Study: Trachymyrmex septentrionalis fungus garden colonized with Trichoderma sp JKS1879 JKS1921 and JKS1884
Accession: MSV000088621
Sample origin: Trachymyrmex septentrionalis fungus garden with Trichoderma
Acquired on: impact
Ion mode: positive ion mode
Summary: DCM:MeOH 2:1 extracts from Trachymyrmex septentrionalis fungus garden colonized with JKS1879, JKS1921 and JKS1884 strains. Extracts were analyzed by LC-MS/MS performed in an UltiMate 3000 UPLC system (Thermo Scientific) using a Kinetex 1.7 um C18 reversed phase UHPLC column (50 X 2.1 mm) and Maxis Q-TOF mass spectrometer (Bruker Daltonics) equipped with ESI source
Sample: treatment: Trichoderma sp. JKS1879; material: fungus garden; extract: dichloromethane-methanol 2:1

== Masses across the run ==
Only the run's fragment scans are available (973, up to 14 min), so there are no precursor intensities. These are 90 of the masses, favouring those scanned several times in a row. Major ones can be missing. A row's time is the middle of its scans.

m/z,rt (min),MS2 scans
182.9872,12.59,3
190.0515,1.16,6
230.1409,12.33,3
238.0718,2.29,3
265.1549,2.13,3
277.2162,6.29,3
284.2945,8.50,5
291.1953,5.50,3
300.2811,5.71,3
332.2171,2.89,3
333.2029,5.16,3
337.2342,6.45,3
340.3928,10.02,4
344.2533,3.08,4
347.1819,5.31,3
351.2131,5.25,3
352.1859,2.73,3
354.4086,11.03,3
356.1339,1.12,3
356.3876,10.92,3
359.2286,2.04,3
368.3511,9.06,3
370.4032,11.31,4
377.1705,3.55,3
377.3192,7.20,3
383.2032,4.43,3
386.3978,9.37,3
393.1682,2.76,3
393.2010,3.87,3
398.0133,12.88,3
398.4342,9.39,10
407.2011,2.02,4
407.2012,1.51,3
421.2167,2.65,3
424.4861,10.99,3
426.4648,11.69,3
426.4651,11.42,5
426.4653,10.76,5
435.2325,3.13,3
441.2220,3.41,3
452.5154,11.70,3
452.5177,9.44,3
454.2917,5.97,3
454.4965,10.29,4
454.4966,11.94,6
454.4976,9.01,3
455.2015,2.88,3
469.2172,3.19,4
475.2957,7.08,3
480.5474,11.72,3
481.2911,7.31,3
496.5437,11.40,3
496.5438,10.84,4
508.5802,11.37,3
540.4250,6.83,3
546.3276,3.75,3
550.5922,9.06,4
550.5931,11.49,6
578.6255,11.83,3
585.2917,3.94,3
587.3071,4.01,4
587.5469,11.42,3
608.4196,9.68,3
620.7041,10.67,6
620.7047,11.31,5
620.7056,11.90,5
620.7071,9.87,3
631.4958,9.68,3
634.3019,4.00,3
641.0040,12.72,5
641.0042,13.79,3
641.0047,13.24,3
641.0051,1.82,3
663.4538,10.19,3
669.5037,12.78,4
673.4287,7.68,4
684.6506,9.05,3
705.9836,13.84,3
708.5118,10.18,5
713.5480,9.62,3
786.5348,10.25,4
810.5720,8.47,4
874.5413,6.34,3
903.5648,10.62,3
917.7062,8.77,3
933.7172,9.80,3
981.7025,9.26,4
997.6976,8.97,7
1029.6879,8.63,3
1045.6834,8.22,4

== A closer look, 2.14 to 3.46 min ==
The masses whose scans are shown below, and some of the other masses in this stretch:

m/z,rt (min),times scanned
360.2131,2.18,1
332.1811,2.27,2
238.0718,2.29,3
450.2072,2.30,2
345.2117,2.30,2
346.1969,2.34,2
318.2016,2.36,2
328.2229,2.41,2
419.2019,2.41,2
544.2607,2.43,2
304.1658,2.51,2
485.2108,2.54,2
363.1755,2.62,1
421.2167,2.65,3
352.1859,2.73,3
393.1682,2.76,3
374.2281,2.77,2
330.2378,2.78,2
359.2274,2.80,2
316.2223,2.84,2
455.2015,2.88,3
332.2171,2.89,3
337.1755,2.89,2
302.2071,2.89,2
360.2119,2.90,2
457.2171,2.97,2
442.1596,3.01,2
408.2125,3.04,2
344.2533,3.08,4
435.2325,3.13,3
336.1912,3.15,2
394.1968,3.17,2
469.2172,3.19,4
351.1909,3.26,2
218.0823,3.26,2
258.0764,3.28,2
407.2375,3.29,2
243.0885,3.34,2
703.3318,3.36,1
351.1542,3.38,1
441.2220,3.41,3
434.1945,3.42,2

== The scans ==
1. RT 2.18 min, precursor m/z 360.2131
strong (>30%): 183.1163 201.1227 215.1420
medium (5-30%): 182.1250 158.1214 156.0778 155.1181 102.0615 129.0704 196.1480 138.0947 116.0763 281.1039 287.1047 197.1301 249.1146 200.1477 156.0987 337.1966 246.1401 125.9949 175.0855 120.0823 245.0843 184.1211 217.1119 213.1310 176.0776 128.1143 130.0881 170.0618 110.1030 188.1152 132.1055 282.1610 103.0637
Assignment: Best ion formula, uncertain: C16H30N3O6+. The call may need more than this one scan.

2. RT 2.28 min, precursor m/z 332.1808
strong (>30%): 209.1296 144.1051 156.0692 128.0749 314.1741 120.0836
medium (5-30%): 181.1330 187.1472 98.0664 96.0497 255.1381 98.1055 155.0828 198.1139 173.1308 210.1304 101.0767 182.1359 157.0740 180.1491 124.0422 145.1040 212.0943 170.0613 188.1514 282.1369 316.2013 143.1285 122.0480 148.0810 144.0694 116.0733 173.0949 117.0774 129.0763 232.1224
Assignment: Likely formula C14H25N3O6 ([M+H]+, ion C14H26N3O6+).

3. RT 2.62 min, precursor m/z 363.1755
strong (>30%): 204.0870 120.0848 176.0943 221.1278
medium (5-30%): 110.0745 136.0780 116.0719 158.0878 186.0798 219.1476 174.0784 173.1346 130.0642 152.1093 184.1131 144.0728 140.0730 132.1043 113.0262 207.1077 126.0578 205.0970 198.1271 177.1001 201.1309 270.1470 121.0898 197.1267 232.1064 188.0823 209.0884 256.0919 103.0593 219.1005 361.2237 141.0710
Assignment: Tentatively Thyrotropin releasing hormone, NC(=O)C1CCCN1C(=O)C(Cc1cnc[nH]1)NC(=O)C1CCC(=O)N1 or a related isomer (C16H22N6O4, [M+H]+). The call may need more than this one scan. Confidence 0.51.
Peak formulas, by exact mass:
- 116.0719 C5H10NO2+
- 141.0710 C11H9+
- 176.0943 C8H10N5+ (loss of C8H13NO4)
- 184.1131 C13H14N+ (loss of C3H9N5O4)
- 188.0823 C10H10N3O+ (loss of C6H13N3O3)
- 197.1267 C5H17N4O4+ (loss of C11H6N2)
- 219.1005 C9H11N6O+ (loss of C7H12O3)
- 221.1278 C10H15N5O+•
- 232.1064 C7H14N5O4+ (loss of C9H9N)
- 270.1470 C12H20N3O4+ (loss of C4H3N3)
Ranked candidates for C16H22N6O4 [M+H]+:
- Thyrotropin releasing hormone, NC(=O)C1CCCN1C(=O)C(Cc1cnc[nH]1)NC(=O)C1CCC(=O)N1: 41%
- not listed: 59%

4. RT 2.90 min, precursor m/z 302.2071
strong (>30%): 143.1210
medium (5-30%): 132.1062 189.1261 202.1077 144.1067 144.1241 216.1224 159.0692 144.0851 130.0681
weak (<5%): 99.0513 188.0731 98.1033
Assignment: Likely formula C14H27N3O4 ([M+H]+, ion C14H28N3O4+). Much of the strong signal is not assigned to this ion.

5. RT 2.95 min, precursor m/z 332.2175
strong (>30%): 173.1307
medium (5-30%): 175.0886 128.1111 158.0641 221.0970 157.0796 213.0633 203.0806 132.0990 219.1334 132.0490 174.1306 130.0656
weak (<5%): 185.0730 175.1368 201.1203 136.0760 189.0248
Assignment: Likely formula C15H29N3O5 ([M+H]+, ion C15H30N3O5+). Confidence 0.83.
Peak formulas, by exact mass:
- 130.0656 C9H8N+
- 136.0760 C8H10NO+
- 173.1307 C8H17N2O2+ (loss of C7H13NO3)
- 175.0886 C10H11N2O+
Ranked candidates for C15H29N3O5 [M+H]+:
- Thr-Val-Leu, CC(C)CC(NC(=O)C(NC(=O)C(N)C(C)O)C(C)C)C(=O)O: 14%
- Ser-Leu-Leu, CC(C)CC(NC(=O)C(CC(C)C)NC(=O)C(N)CO)C(=O)O: 14%
- Ser-Ile-Ile, CCC(C)C(NC(=O)C(NC(=O)C(N)CO)C(C)CC)C(=O)O: 9%
- Ser-Ile-Leu, CCC(C)C(NC(=O)C(N)CO)C(=O)NC(CC(C)C)C(=O)O: 8%
- Ser-Leu-Ile, CCC(C)C(NC(=O)C(CC(C)C)NC(=O)C(N)CO)C(=O)O: 5%
- not listed: 50%

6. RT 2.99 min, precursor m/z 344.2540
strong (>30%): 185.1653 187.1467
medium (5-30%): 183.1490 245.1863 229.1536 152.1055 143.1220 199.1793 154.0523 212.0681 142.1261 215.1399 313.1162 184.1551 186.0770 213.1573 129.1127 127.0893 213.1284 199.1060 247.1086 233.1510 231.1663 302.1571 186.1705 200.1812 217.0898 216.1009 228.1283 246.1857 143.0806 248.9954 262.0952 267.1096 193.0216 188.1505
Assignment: Likely formula C17H33N3O4 ([M+H]+, ion C17H34N3O4+).

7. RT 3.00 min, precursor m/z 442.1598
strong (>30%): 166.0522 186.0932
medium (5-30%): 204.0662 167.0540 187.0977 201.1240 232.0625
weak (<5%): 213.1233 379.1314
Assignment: Ranked ion formulas (unconfirmed): C22H24N3O7+ 0.36.

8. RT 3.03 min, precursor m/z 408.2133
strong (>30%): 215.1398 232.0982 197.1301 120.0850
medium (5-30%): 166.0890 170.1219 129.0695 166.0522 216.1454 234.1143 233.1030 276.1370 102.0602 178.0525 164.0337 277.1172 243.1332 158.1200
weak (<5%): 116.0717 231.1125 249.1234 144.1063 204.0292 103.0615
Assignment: Tentatively Glu-Ile-Phe, CCC(C)C(NC(=O)C(N)CCC(=O)O)C(=O)NC(Cc1ccccc1)C(=O)O or a related isomer (C20H29N3O6, [M+H]+). Confidence 0.52. Likely class: Polypeptides.
Peak formulas, by exact mass:
- 116.0717 C5H10NO2+
- 129.0695 C10H9+
- 166.0522 C11H6N2+•
- 197.1301 C10H17N2O2+
- 204.0292 C10H6NO4+
- 215.1398 C10H19N2O3+ (loss of C10H11NO3)
- 231.1125 C13H15N2O2+ (loss of C7H15NO4)
- 232.0982 C13H14NO3+ (loss of C7H16N2O3)
- 234.1143 C13H16NO3+ (loss of C7H14N2O3)
- 249.1234 C13H17N2O3+ (loss of C7H13NO3)
- 276.1370 C14H18N3O3+ (loss of C6H12O3)
Ranked candidates for C20H29N3O6 [M+H]+:
- Glu-Ile-Phe, CCC(C)C(NC(=O)C(N)CCC(=O)O)C(=O)NC(Cc1ccccc1)C(=O)O: 23%
- Glu-Leu-Phe, CC(C)CC(NC(=O)C(N)CCC(=O)O)C(=O)NC(Cc1ccccc1)C(=O)O: 5%
- not listed: 72%

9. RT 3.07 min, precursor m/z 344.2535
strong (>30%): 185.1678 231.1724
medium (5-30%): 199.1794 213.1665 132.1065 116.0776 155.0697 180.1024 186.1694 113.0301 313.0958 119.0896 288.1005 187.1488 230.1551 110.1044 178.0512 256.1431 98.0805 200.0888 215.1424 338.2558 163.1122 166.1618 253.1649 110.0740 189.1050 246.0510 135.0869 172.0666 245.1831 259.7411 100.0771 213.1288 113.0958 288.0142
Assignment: Ion formula C17H34N3O4+; adduct and structure open. Much of the strong signal is not assigned to this ion.

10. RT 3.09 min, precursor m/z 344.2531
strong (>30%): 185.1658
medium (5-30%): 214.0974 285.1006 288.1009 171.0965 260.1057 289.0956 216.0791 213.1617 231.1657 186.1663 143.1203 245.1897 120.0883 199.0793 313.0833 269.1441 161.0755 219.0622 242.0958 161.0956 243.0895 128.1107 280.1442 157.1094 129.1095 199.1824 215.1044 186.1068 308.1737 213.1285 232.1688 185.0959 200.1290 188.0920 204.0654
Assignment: Best ion formula, uncertain: C17H34N3O4+. A better scan would help confirm this. Much of the strong signal is not assigned to this ion.

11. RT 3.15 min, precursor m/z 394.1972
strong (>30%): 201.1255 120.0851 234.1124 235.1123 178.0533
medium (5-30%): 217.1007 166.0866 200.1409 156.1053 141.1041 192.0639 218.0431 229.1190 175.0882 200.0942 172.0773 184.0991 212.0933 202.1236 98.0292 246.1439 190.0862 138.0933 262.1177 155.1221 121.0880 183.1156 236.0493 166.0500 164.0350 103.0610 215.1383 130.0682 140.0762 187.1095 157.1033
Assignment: Tentatively Asp-Leu-Phe, CC(C)CC(NC(=O)C(N)CC(=O)O)C(=O)NC(Cc1ccccc1)C(=O)O or a related isomer (C19H27N3O6, [M+H]+). Confidence 0.52.
Peak formulas, by exact mass:
- 138.0933 C8H12NO+
- 141.1041 C7H13N2O+
- 157.1033 C12H13+
- 164.0350 C8H6NO3+
- 166.0500 C8H8NO3+
- 166.0866 C9H12NO2+
- 172.0773 C11H10NO+
- 175.0882 C10H11N2O+
- 184.0991 C9H14NO3+
- 187.1095 C8H15N2O3+
- 190.0862 C11H12NO2+
- 200.0942 C9H14NO4+ (loss of C10H14N2O2)
- 200.1409 C9H18N3O2+ (loss of C10H10O4)
- 201.1255 C9H17N2O3+ (loss of C10H11NO3)
- 202.1236 C13H16NO+ (loss of C6H12N2O5)
- 212.0933 C10H14NO4+ (loss of C9H14N2O2)
- 217.1007 C17H13+
- 218.0431 C6H8N3O6+ (loss of C13H20)
- 229.1190 C10H17N2O4+ (loss of C9H11NO2)
- 234.1124 C13H16NO3+ (loss of C6H12N2O3)
- 235.1123 C17H15O+

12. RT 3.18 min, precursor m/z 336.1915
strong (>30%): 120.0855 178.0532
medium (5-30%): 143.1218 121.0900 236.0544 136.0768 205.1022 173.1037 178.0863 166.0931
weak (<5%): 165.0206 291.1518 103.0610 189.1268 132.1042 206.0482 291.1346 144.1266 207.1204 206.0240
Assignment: Likely formula C17H25N3O4 ([M+H]+, ion C17H26N3O4+). Much of the strong signal is not assigned to this ion.

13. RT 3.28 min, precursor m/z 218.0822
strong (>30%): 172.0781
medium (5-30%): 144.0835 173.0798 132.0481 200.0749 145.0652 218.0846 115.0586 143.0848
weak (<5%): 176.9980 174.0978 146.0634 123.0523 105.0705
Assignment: Losses from the precursor: CH2O2 to 172.0781, C2H2O3 to 144.0835.

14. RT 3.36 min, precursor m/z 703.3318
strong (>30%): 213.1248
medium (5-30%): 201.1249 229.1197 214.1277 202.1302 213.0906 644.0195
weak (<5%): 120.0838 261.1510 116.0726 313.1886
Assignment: Likely formula C33H46N6O11 ([M+H]+, ion C33H47N6O11+). Confidence 0.77.
Peak formulas, by exact mass:
- 201.1249 C9H17N2O3+
- 213.1248 C10H17N2O3+
- 261.1510 C16H21O3+

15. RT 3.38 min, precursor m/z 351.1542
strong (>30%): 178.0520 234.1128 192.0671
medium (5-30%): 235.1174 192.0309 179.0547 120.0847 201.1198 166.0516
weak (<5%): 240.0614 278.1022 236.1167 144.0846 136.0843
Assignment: Ranked ion formulas (unconfirmed): C17H23N2O6+ 0.43.

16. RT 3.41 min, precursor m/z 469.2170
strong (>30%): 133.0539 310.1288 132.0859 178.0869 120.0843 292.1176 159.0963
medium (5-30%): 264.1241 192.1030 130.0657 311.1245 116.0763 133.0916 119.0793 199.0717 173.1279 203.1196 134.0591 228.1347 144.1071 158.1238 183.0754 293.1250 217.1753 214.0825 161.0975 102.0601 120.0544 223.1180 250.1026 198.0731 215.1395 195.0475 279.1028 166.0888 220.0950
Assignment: Best ion formula, uncertain: C22H33N2O9+. Confidence 0.58.
Peak formulas, by exact mass:
- 130.0657 C9H8N+
- 133.0539 C8H7NO+•
- 161.0975 C11H13O+
- 178.0869 C10H12NO2+
- 192.1030 C11H14NO2+
- 199.0717 C8H11N2O4+
- 203.1196 C12H15N2O+
- 215.1395 C10H19N2O3+
- 223.1180 C9H19O6+
- 264.1241 C14H18NO4+
- 293.1250 C12H21O8+ (loss of C10H12N2O)
- 310.1288 C15H20NO6+ (loss of C7H13NO3)
- 311.1245 C14H19N2O6+ (loss of C8H14O3)
Ranked candidates for C22H32N2O9 [M+H]+:
- CC(C)C(=O)OCc1ccc(NC(=O)C(C)N)cc1CCC1OC(C(=O)O)C(O)C(O)C1O: 20%
- not listed: 80%

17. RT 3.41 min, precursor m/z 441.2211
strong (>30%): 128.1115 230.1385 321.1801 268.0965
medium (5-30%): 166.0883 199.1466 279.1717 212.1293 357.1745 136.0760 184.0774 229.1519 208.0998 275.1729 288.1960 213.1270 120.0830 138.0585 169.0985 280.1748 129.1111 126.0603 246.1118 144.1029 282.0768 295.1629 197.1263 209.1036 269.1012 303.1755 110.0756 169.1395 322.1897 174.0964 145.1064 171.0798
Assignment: Losses from the precursor: C6H10O5 to 279.1717.

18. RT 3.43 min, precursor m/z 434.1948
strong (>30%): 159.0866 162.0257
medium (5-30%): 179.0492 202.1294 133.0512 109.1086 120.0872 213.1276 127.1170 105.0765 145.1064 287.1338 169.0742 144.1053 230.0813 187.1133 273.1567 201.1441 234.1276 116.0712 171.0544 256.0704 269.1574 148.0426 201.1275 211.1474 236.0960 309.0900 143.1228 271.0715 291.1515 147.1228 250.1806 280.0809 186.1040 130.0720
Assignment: Ion formula C18H32N3O7S+; adduct and structure open. A better scan would help confirm this.

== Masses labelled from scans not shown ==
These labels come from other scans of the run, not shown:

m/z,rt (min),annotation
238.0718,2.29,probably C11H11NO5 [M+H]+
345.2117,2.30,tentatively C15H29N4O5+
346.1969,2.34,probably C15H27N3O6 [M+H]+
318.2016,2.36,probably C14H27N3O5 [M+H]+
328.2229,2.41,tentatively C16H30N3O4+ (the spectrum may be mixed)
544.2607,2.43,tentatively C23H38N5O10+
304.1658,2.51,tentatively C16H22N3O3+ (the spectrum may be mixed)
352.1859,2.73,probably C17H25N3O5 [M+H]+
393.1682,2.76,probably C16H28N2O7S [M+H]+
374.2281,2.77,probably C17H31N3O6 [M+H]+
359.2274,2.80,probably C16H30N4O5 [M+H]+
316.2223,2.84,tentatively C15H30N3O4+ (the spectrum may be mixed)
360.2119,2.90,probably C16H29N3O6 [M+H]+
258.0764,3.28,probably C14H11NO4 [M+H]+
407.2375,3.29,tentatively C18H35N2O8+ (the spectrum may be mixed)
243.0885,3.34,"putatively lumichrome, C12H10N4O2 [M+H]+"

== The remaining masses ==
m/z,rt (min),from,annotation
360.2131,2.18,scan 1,tentatively C16H30N3O6+
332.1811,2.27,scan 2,probably C14H25N3O6 [M+H]+
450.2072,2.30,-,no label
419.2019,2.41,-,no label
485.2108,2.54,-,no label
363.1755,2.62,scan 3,"tentatively Thyrotropin releasing hormone or an isomer, C16H22N6O4 [M+H]+"
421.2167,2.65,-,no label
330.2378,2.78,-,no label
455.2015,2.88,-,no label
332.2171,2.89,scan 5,probably C15H29N3O5 [M+H]+
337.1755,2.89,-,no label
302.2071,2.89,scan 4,probably C14H27N3O4 [M+H]+ (the spectrum may be mixed)
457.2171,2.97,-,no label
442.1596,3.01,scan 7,no label
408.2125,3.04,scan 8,"tentatively Glu-Ile-Phe or an isomer, C20H29N3O6 [M+H]+"
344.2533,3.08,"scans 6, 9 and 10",probably C17H33N3O4 [M+H]+
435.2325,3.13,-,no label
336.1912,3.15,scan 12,probably C17H25N3O4 [M+H]+ (the spectrum may be mixed)
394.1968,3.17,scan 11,"tentatively Asp-Leu-Phe or an isomer, C19H27N3O6 [M+H]+"
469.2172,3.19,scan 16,tentatively C22H33N2O9+
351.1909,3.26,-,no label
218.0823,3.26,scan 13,no label
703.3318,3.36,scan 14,probably C33H46N6O11 [M+H]+
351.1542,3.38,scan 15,no label
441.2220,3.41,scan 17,no label
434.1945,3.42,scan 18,probably C18H32N3O7S+